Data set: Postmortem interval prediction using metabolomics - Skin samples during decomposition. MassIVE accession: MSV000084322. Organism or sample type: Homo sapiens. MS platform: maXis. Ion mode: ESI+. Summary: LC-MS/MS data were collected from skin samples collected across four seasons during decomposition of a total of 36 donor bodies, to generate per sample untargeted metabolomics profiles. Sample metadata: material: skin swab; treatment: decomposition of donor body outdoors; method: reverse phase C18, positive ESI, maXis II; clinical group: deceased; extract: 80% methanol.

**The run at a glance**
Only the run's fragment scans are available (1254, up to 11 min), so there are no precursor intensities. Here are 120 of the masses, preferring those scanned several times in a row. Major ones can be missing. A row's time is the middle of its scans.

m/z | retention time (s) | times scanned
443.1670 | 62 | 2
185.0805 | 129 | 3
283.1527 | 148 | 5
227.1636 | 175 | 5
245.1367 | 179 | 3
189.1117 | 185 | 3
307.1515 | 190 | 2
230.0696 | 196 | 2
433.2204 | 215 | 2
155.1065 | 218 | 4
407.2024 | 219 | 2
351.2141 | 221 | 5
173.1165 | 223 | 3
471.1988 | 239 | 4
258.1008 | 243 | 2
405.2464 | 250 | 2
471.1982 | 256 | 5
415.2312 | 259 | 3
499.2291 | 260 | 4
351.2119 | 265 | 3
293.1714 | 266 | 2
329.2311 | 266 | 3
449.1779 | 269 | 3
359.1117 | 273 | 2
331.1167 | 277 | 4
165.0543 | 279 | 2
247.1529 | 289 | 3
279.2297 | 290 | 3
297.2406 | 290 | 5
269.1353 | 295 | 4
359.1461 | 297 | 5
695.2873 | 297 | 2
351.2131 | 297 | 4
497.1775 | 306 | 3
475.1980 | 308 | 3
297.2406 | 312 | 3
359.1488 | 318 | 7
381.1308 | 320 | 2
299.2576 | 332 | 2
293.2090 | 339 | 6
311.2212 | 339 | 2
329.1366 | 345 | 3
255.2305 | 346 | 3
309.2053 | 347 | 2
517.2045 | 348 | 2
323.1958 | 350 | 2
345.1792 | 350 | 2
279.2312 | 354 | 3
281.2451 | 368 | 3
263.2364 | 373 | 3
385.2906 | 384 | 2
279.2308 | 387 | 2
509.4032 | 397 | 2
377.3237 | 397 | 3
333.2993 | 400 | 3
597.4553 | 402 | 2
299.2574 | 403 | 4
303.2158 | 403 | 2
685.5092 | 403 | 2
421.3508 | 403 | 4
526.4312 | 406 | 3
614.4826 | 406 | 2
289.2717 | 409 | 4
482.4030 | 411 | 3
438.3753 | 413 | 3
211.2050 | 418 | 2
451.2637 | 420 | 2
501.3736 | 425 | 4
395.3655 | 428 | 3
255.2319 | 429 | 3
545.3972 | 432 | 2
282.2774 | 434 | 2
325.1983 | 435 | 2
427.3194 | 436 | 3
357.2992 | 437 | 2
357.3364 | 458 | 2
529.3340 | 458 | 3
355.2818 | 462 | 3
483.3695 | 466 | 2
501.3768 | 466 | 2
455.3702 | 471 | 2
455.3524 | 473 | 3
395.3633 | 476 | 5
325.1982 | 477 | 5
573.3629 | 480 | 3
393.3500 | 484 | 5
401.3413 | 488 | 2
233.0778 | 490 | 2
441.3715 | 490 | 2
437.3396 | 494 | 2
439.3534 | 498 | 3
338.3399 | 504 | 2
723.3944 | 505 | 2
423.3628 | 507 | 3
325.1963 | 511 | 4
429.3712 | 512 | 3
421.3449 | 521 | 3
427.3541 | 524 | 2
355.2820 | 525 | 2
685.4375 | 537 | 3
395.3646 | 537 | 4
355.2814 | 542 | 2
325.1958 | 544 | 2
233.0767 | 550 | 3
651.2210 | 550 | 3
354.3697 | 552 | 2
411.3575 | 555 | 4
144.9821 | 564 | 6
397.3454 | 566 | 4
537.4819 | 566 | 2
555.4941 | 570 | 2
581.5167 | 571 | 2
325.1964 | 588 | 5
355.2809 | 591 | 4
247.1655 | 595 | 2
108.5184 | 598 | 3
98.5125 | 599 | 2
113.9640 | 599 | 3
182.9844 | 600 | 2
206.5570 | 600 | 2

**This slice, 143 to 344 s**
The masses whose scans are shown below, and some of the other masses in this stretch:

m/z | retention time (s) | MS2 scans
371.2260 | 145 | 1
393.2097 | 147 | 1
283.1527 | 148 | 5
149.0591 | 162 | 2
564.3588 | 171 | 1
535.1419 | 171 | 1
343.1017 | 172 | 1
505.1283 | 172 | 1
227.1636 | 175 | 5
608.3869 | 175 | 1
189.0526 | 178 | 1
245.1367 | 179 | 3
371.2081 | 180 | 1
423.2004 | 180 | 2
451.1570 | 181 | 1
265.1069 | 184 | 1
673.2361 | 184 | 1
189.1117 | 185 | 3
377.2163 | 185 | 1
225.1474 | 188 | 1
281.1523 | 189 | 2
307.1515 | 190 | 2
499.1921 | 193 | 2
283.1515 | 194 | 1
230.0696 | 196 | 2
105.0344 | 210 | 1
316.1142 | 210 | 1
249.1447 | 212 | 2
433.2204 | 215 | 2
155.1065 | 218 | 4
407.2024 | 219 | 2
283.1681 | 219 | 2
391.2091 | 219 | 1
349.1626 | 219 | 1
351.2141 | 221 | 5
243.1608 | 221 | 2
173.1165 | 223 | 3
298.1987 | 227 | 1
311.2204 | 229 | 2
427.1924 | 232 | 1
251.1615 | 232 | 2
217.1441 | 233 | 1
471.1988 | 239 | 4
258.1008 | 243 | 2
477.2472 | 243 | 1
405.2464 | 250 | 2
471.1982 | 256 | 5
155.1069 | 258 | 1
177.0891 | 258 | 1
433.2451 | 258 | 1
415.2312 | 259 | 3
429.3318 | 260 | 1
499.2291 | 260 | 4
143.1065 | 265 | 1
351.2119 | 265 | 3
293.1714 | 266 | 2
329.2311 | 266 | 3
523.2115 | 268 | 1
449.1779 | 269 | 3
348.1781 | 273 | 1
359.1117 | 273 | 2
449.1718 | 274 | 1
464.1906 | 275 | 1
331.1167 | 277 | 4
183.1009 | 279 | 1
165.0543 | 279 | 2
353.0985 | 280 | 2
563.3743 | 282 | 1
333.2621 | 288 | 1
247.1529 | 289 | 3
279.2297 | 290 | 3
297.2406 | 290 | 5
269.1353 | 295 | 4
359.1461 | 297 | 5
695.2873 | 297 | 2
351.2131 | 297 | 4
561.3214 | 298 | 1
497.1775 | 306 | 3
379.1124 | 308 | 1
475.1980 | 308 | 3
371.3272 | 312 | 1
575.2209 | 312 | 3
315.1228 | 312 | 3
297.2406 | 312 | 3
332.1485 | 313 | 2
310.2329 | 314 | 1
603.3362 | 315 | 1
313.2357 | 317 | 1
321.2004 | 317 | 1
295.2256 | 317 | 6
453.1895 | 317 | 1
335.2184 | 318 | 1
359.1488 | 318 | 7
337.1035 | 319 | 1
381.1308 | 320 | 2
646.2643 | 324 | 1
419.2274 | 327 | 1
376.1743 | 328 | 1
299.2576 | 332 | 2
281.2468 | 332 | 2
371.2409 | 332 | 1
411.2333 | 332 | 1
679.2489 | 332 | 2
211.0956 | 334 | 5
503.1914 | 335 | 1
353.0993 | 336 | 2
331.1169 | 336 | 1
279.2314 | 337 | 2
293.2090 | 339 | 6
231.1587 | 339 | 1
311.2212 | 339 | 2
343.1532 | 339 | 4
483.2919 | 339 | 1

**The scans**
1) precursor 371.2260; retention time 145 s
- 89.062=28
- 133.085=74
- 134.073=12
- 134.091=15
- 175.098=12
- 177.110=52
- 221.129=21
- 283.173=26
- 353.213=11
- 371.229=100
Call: The ion is C16H35O9+.
Peaks: 371.229 C16H35O9+ precursor | 353.213 C16H33O8+ (loss of H2O) | 283.173 C12H27O7+ (loss of C4H8O2) | 175.098 C8H15O4+ | 133.085 C6H13O3+ | 89.062 C4H9O2+

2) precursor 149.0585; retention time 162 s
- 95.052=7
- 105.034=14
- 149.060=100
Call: The ion is C9H9O2+.
Structure candidates, most likely first: 2-Hydroxyethyl benzoate, O=C(OCCO)c1ccccc1 as [M+H-H2O]+ (24%) | Vinyl benzoate, C=COC(=O)c1ccccc1 as [M+H]+ (16%) | none of these (60%)
Peaks: 149.060 C9H9O2+ precursor | 105.034 C7H5O+ (loss of C2H4O)

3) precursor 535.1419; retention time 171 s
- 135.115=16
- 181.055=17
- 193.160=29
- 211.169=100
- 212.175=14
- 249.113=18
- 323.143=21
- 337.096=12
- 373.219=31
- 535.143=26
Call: Likely formula C23H28O13 ([M+Na]+, ion C23H28NaO13+). Another ion of the same compound would help confirm this.
Peaks: 535.143 C23H28NaO13+ precursor | 249.113 C14H17O4+ | 193.160 C13H21O+

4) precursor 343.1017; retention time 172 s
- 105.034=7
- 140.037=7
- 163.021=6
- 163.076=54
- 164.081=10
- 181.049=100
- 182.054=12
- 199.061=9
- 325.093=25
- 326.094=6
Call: The ion is C15H19O9+.
Peaks: 325.093 C15H17O8+ (loss of H2O) | 199.061 C9H11O5+ | 181.049 C9H9O4+ | 163.076 C10H11O2+ | 105.034 C7H5O+

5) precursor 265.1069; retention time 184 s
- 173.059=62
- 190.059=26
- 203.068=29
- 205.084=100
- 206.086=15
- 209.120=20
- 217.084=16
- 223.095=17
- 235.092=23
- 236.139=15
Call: The ion is C14H17O5+.
Peaks: 223.095 C12H15O4+ (loss of C2H2O) | 217.084 C13H13O3+ (loss of CH4O2) | 205.084 C12H13O3+ (loss of C2H4O2) | 203.068 C12H11O3+ (loss of C2H6O2) | 173.059 C11H9O2+ (loss of C3H8O3)

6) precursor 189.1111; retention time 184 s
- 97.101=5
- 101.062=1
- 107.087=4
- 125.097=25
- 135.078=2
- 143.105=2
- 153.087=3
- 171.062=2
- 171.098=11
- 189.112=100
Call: Azelaic acid, C9H16O4, [M+H]+, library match (level 2). SMILES O=C(O)CCCCCCCC(=O)O. (Lipids and lipid-like molecules / Fatty Acyls).
Peaks: 189.112 C9H17O4+ precursor | 143.105 C8H15O2+ (loss of CH2O2) | 125.097 C8H13O+ (loss of CH2O2 + H2O) | 107.087 C8H11+ | 97.101 C7H13+ (loss of C2H4O4)

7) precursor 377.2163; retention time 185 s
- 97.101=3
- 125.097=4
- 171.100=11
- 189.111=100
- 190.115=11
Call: Appears at about the same time as scan 6, and together they fit one molecule, C9H16O4, as [M+H]+ there and [2M+H]+ here. The ion is then C18H33O8+.
Peaks: 189.111 C9H17O4+ | 125.097 C8H13O+

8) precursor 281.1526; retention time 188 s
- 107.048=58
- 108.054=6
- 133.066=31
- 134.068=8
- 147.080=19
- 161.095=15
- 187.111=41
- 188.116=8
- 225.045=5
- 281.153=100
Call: The ion is C19H21O2+.
Peaks: 281.153 C19H21O2+ precursor | 187.111 C13H15O+ (loss of C6H6O) | 161.095 C11H13O+ | 147.080 C10H11O+ | 133.066 C9H9O+ | 107.048 C7H7O+

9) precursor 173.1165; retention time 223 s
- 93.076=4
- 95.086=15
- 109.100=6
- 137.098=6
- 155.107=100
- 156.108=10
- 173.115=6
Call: Likely formula C9H16O3 ([M+H]+, ion C9H17O3+).
Structure candidates for C9H16O3 [M+H]+, most likely first: 4-oxononanoic acid, CCCCCC(=O)CCC(=O)O (20%) | 6-(2-hydroxybutyl)oxan-2-one, CCC(O)CC1CCCC(=O)O1 (6%) | none of these (74%)
Peaks: 155.107 C9H15O2+ (loss of H2O) | 137.098 C9H13O+ (loss of 2 H2O) | 109.100 C8H13+ (loss of CH2O2 + H2O) | 95.086 C7H11+ (loss of C2H6O3)

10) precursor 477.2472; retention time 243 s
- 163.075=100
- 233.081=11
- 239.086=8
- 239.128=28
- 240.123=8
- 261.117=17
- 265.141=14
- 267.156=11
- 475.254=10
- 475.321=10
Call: Likely formula C13H18O4 ([2M+H]+, ion C26H37O8+). Likely class: Benzene and substituted derivatives. Another ion of the same compound would help confirm this.
Peaks: 265.141 C15H21O4+ | 239.128 C13H19O4+ | 239.086 C19H11+ | 233.081 C13H13O4+ | 163.075 C10H11O2+

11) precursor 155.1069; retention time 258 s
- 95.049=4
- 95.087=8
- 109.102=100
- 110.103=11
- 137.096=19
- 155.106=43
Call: Likely formula C9H14O2 ([M+H]+, ion C9H15O2+).
Structure candidates for C9H14O2 [M+H]+, most likely first: 2-nonen-4-olide, CCCCCC1C=CC(=O)O1 (43%) | 2-butan-2-yl-2,3-dihydropyran-6-one, CCC(C)C1CC=CC(=O)O1 (5%) | 2-butyl-3-methyl-2H-furan-5-one, CCCCC1OC(=O)C=C1C (3%) | none of these (49%)
Peaks: 155.106 C9H15O2+ precursor | 137.096 C9H13O+ (loss of H2O) | 109.102 C8H13+ (loss of CH2O2) | 95.087 C7H11+ (loss of C2H4O2) | 95.049 C6H7O+ (loss of C3H8O)

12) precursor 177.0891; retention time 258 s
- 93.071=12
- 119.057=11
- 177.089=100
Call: Appears at about the same time as scan 11, and the two masses fit one molecule, C9H14O2, as [M+H]+ there and [M+Na]+ here. So this ion is probably C9H14NaO2+.
Peaks: 177.089 C9H14NaO2+ precursor | 93.071 C7H9+ (loss of C2H5NaO2)

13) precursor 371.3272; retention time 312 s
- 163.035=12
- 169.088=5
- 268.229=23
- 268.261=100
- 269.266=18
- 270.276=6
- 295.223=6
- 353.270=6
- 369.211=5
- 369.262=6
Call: The ion is C21H43N2O3+. This scan alone may not settle the call.
Peaks: 270.276 C17H36NO+ | 268.261 C17H34NO+ | 268.229 C16H30NO2+

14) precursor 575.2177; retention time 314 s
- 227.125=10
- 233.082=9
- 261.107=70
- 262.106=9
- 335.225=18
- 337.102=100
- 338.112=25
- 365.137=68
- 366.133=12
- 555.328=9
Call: Ion formula probably C31H36NaO9+. This scan alone may not settle the call.
Peaks: 337.102 C18H18NaO5+ | 335.225 C20H31O4+ | 261.107 C13H18NaO4+ | 233.082 C13H13O4+ | 227.125 C10H20NaO4+

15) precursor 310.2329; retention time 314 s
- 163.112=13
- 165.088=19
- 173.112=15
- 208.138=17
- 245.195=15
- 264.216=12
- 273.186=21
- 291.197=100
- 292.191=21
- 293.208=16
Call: Ion formula probably C16H33NNaO3+. Another ion of the same compound would help confirm this. Much of the strong signal is not assigned to this ion.

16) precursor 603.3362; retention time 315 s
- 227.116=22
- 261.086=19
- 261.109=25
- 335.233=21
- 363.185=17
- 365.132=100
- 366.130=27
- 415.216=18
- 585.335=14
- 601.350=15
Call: The ion is C30H51O12+. This scan alone may not settle the call. Much of the strong signal is not assigned to this ion.

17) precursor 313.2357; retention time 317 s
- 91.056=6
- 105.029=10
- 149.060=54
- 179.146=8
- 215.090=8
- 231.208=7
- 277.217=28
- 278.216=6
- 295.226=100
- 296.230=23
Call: The ion is C18H33O4+. This scan alone may not settle the call.
Peaks: 295.226 C18H31O3+ (loss of H2O) | 277.217 C18H29O2+ (loss of 2 H2O) | 149.060 C9H9O2+ | 91.056 C7H7+

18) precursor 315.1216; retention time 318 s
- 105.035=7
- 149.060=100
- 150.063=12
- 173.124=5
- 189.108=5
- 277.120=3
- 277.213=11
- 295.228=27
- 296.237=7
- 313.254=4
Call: Likely formula C18H18O5 ([M+H]+, ion C18H19O5+). This scan alone may not settle the call.
Structure candidates for C18H18O5 [M+H]+, most likely first: Diethylene glycol dibenzoate, O=C(OCCOCCOC(=O)c1ccccc1)c1ccccc1 (23%) | none of these (77%)
Peaks: 149.060 C9H9O2+ | 105.035 C7H5O+

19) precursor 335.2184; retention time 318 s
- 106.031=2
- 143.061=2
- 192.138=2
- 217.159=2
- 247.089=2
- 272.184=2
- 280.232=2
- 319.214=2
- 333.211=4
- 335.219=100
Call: Ion formula probably C20H31O4+. This scan alone may not settle the call.

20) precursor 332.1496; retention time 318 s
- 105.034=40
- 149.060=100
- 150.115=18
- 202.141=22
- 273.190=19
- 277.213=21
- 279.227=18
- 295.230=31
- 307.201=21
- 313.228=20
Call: Ion formula probably C18H22NO5+. Much of the strong signal is not assigned to this ion.

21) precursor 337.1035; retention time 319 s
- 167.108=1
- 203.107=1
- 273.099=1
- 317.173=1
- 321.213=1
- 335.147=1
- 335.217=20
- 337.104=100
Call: Ion formula probably C18H18NaO5+. Another ion of the same compound would help confirm this.

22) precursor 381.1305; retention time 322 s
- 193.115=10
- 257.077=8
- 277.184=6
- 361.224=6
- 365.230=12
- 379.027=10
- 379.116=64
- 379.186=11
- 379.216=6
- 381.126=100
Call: The ion is C20H22NaO6+. Another ion of the same compound would help confirm this.

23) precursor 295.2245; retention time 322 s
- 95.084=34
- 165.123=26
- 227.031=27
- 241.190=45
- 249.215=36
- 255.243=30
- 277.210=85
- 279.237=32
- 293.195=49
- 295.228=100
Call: The ion is C18H31O3+. This scan alone may not settle the call. Much of the strong signal is not assigned to this ion.

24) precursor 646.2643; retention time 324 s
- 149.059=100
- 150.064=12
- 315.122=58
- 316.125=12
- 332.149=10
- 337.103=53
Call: Likely Diethylene glycol dibenzoate, O=C(OCCOCCOC(=O)c1ccccc1)c1ccccc1 (C18H18O5, [2M+NH4]+). Another ion of the same compound would help confirm this.
Peaks: 332.149 C18H22NO5+ | 315.122 C18H19O5+ | 149.059 C9H9O2+ (piece *CCOC(=O)c1ccccc1)

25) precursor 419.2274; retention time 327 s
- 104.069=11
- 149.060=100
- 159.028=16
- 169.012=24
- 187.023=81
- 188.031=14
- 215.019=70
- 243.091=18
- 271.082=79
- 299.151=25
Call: Likely formula C20H34O9 ([M+H]+, ion C20H35O9+). Likely class: Carboxylic acids and derivatives.
Peaks: 299.151 C15H23O6+ | 215.019 C8H7O7+ | 187.023 C7H7O6+ | 169.012 C7H5O5+ | 159.028 C6H7O5+ | 149.060 C9H9O2+

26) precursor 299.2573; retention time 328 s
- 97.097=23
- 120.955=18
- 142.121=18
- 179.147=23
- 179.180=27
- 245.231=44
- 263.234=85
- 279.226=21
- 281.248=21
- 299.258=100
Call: Ion formula probably C18H35O3+. Much of the strong signal is not assigned to this ion.

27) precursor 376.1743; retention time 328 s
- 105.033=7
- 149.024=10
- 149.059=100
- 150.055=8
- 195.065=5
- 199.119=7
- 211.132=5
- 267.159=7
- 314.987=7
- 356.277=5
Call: Tentatively Triethylene glycol dibenzoate, O=C(OCCOCCOCCOC(=O)c1ccccc1)c1ccccc1 (C20H22O6, [M+NH4]+).
Structure candidates for C20H22O6 [M+NH4]+, most likely first: Triethylene glycol dibenzoate, O=C(OCCOCCOCCOC(=O)c1ccccc1)c1ccccc1 (57%) | none of these (43%)
Peaks: 267.159 C15H23O4+ | 211.132 C12H19O3+ | 195.065 C10H11O4+ | 150.055 C8H8NO2+ | 149.059 C9H9O2+ | 149.024 C8H5O3+ | 105.033 C7H5O+

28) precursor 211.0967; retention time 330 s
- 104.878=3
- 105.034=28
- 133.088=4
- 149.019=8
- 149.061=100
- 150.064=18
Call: Likely 2-(2-Hydroxyethoxy)ethyl benzoate, O=C(OCCOCCO)c1ccccc1 (C11H14O4, [M+H]+). Likely class: Benzene and substituted derivatives.
Structure candidates for C11H14O4 [M+H]+, most likely first: 2-(2-Hydroxyethoxy)ethyl benzoate, O=C(OCCOCCO)c1ccccc1 (74%) | none of these (26%)
Peaks: 149.061 C9H9O2+ (piece *CCOC(=O)c1ccccc1) | 105.034 C7H5O+ benzoyl

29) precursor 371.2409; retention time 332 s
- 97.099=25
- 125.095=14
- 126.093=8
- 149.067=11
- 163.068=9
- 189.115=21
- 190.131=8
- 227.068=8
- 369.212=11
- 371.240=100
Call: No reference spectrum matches. No confident formula. Low-mass fragments fit 126.093 C7H12NO+.

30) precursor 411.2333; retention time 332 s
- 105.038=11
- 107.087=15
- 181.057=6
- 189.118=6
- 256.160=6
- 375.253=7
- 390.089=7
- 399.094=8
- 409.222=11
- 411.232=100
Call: The ion is C20H36NaO7+. Another ion of the same compound would help confirm this.

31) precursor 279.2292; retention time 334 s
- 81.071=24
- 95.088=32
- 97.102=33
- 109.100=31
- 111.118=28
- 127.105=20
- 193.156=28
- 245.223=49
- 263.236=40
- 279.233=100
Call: The ion is C18H31O2+. This scan alone may not settle the call.

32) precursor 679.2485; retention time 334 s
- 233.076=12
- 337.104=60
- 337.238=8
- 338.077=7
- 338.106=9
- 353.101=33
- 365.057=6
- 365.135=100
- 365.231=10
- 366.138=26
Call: Ion formula probably C38H40NaO10+. Another ion of the same compound would help confirm this.

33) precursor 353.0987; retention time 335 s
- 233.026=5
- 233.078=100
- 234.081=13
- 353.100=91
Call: Likely formula C18H18O6 ([M+Na]+, ion C18H18NaO6+).
Structure candidates for C18H18O6 [M+Na]+, most likely first: O=C(OCCOCCOC(=O)c1ccccc1O)c1ccccc1 (in silico) (19%) | none of these (81%)
Peaks: 353.100 C18H18NaO6+ precursor | 233.078 C11H14NaO4+

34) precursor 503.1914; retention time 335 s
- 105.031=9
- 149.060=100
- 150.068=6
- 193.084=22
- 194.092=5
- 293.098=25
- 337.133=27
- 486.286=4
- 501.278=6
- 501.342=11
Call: Ion formula probably C26H31O10+. Another ion of the same compound would help confirm this.
Peaks: 193.084 C11H13O3+ | 149.060 C9H9O2+

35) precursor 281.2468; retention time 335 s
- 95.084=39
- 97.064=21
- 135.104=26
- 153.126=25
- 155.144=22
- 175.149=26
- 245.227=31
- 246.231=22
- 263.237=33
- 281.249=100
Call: Ion formula probably C18H33O2+.

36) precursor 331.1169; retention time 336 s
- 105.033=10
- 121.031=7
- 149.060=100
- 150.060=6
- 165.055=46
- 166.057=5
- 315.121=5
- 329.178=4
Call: Elutes with scan 33, and the two masses fit one molecule, C18H18O6, as [M+Na]+ there and [M+H]+ here. That would make the ion C18H19O6+.
Structure candidates for C18H18O6 [M+H]+, most likely first: O=C(OCCOCCOC(=O)c1ccc(O)cc1)c1ccccc1 (in silico) (7%) | O=C(OCCOCCOC(=O)c1ccccc1O)c1ccccc1 (in silico) (4%) | none of these (89%)
Peaks: 165.055 C9H9O3+ | 149.060 C9H9O2+ | 105.033 C7H5O+

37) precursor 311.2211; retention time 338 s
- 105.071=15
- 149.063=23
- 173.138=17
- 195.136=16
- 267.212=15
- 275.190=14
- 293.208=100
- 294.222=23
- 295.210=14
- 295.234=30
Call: The ion is C18H31O4+. This scan alone may not settle the call.

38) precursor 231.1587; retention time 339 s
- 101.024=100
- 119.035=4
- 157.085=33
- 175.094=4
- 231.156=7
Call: Likely Dibutyl succinate, CCCCOC(=O)CCC(=O)OCCCC (C12H22O4, [M+H]+). Likely class: Fatty Acyls.
Structure candidates for C12H22O4 [M+H]+, most likely first: Dibutyl succinate, CCCCOC(=O)CCC(=O)OCCCC (82%) | none of these (18%)
Peaks: 157.085 C8H13O3+ (piece *C(=O)CCC(=O)OCCCC) | 119.035 C4H7O4+ | 101.024 C4H5O3+

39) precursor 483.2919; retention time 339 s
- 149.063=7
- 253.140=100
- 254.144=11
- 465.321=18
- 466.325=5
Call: Comes out with scan 38, and together they fit one molecule, C12H22O4, as [M+H]+ there and [2M+Na]+ here. That would make the ion C24H44NaO8+.
Peaks: 253.140 C12H22NaO4+

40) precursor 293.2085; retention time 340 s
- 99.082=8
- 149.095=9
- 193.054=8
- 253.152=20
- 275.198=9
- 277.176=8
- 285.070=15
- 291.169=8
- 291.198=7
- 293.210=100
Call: Ion formula probably C18H29O3+. This scan alone may not settle the call.

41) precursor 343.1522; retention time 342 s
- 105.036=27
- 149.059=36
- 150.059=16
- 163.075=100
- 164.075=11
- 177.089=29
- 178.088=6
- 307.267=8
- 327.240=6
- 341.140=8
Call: Likely Di(propylene glycol) dibenzoate, CC(COCC(C)OC(=O)c1ccccc1)OC(=O)c1ccccc1 or a close isomer (C20H22O5, [M+H]+).
Structure candidates for C20H22O5 [M+H]+, most likely first: Di(propylene glycol) dibenzoate, CC(COCC(C)OC(=O)c1ccccc1)OC(=O)c1ccccc1 (43%) | 2-(2-benzoyloxypropoxy)propyl benzoate, CC(COC(=O)c1ccccc1)OCC(C)OC(=O)c1ccccc1 (3%) | none of these (54%)
Peaks: 163.075 C10H11O2+ | 149.059 C9H9O2+

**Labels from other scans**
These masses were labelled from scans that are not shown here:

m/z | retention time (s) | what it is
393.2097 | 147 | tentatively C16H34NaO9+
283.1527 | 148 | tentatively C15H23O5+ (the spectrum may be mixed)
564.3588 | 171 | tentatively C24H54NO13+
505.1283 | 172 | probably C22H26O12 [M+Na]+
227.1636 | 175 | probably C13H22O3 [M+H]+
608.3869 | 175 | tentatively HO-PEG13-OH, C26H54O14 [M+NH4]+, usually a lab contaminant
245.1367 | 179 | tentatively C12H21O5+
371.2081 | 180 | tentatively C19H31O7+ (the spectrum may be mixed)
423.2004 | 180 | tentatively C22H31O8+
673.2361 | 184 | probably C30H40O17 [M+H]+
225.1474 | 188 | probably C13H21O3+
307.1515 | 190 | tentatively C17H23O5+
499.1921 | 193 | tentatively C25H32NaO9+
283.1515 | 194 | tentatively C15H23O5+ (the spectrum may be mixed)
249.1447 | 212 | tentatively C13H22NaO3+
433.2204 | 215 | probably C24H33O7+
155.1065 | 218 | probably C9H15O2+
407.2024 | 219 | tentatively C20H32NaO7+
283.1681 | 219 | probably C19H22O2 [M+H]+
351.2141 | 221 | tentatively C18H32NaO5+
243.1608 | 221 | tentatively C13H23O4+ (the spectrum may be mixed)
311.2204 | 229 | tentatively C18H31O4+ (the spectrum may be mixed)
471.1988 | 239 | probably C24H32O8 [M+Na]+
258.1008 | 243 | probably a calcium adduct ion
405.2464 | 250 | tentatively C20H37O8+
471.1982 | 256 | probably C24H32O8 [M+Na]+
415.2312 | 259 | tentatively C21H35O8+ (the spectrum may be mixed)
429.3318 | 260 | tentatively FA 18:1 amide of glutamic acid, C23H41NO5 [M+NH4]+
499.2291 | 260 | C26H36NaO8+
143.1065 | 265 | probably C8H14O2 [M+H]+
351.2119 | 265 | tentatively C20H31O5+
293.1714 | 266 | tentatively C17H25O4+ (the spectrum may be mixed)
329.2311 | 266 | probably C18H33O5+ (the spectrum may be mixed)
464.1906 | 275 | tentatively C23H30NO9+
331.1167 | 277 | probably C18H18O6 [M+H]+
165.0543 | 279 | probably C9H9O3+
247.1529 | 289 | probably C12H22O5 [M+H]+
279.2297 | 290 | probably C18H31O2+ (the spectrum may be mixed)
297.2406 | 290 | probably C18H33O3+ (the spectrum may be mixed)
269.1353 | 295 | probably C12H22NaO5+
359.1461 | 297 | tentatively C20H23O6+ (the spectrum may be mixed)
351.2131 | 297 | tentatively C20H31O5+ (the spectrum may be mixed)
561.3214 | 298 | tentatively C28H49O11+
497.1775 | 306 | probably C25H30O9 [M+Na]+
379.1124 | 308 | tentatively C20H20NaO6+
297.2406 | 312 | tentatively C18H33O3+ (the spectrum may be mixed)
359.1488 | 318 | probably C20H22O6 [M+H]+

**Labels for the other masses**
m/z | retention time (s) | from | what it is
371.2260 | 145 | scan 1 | C16H35O9+
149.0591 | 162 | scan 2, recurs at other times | C9H9O2+ (perhaps background, or a peak's tail)
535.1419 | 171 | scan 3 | probably C23H28O13 [M+Na]+
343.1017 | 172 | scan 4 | C15H19O9+
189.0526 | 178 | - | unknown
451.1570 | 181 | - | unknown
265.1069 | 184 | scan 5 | C14H17O5+
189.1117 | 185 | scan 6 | putatively Azelaic acid, C9H16O4 [M+H]+
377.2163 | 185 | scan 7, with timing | probably [2M+H]+ of the molecule that gives 189.1117 (putatively Azelaic acid)
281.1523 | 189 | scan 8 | C19H21O2+
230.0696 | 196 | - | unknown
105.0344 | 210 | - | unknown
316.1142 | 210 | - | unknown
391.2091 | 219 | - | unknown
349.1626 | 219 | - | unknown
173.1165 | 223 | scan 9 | probably C9H16O3 [M+H]+
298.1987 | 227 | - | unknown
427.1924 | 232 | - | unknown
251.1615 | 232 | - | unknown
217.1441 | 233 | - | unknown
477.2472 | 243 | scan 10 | probably C13H18O4 [2M+H]+
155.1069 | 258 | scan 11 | probably C9H14O2 [M+H]+
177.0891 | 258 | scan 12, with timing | probably [M+Na]+ of the molecule that gives 155.1069 (C9H14O2)
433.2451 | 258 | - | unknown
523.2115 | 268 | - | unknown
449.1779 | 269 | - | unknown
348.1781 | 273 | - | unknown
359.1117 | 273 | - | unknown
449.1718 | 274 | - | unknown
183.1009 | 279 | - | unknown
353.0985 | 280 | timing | probably [M+Na]+ of the molecule that gives 331.1167 (C18H18O6)
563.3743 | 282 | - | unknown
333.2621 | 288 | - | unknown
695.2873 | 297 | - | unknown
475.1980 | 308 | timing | probably [M+H]+ of the molecule that gives 497.1775 (C25H30O9)
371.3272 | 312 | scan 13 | probably C21H43N2O3+
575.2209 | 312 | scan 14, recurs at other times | tentatively C31H36NaO9+ (perhaps background, or a peak's tail)
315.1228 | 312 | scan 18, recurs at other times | probably C18H18O5 [M+H]+ (perhaps background, or a peak's tail)
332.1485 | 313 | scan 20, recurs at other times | tentatively C18H22NO5+ (the spectrum may be mixed) (perhaps background, or a peak's tail)
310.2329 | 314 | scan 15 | tentatively C16H33NNaO3+ (the spectrum may be mixed)
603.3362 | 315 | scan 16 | probably C30H51O12+ (the spectrum may be mixed)
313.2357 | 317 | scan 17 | probably C18H33O4+
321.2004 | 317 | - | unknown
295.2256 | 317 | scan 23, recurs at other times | probably C18H31O3+ (the spectrum may be mixed) (perhaps background, or a peak's tail)
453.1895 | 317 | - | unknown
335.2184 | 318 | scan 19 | tentatively C20H31O4+
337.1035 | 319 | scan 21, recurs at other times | tentatively C18H18NaO5+ (perhaps background, or a peak's tail)
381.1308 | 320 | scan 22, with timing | probably [M+Na]+ of the molecule that gives 359.1488 (C20H22O6)
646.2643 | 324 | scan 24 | likely Diethylene glycol dibenzoate, C18H18O5 [2M+NH4]+, usually a lab contaminant
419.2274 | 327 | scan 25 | probably C20H34O9 [M+H]+
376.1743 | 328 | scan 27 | tentatively Triethylene glycol dibenzoate, C20H22O6 [M+NH4]+, usually a lab contaminant
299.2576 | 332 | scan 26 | tentatively C18H35O3+ (the spectrum may be mixed)
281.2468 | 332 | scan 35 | tentatively C18H33O2+
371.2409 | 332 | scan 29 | unknown
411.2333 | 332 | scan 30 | probably C20H36NaO7+
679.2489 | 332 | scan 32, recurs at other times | tentatively C38H40NaO10+ (perhaps background, or a peak's tail)
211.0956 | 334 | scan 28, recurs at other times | likely 2-(2-Hydroxyethoxy)ethyl benzoate, C11H14O4 [M+H]+, usually a lab contaminant (perhaps background, or a peak's tail)
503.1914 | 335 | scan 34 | tentatively C26H31O10+
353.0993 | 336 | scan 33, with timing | probably [M+Na]+ of the molecule that gives 331.1169 (C18H18O6)
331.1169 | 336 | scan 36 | probably C18H18O6 [M+H]+
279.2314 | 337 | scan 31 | probably C18H31O2+
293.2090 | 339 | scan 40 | tentatively C18H29O3+
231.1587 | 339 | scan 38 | likely Dibutyl succinate, C12H22O4 [M+H]+, usually a lab contaminant
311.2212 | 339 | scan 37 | probably C18H31O4+
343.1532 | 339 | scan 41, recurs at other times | likely Di(propylene glycol) dibenzoate or an isomer, C20H22O5 [M+H]+, usually a lab contaminant (perhaps background, or a peak's tail)
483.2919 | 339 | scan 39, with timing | probably [2M+Na]+ of the molecule that gives 231.1587 (likely Dibutyl succinate), usually a lab contaminant

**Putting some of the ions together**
- At 185 s, 2 masses probably come from one molecule, putatively Azelaic acid (C9H16O4): 189.1117 [M+H]+ and 377.2163 [2M+H]+.
- At 258 s, 2 masses probably come from one molecule, C9H14O2: 155.1069 [M+H]+ and 177.0891 [M+Na]+.
- At 277 s, 2 masses probably come from one molecule, C18H18O6: 331.1167 [M+H]+ and 353.0985 [M+Na]+.
- At 306 s, 2 masses probably come from one molecule, C25H30O9: 497.1775 [M+Na]+ and 475.1980 [M+H]+.
- At 318 s, 2 masses probably come from one molecule, C20H22O6: 359.1488 [M+H]+ and 381.1308 [M+Na]+.
- At 336 s, 2 masses probably come from one molecule, C18H18O6: 331.1169 [M+H]+ and 353.0993 [M+Na]+.
- At 339 s, 2 masses probably come from one molecule, likely Dibutyl succinate (C12H22O4), usually a lab contaminant: 231.1587 [M+H]+ and 483.2919 [2M+Na]+.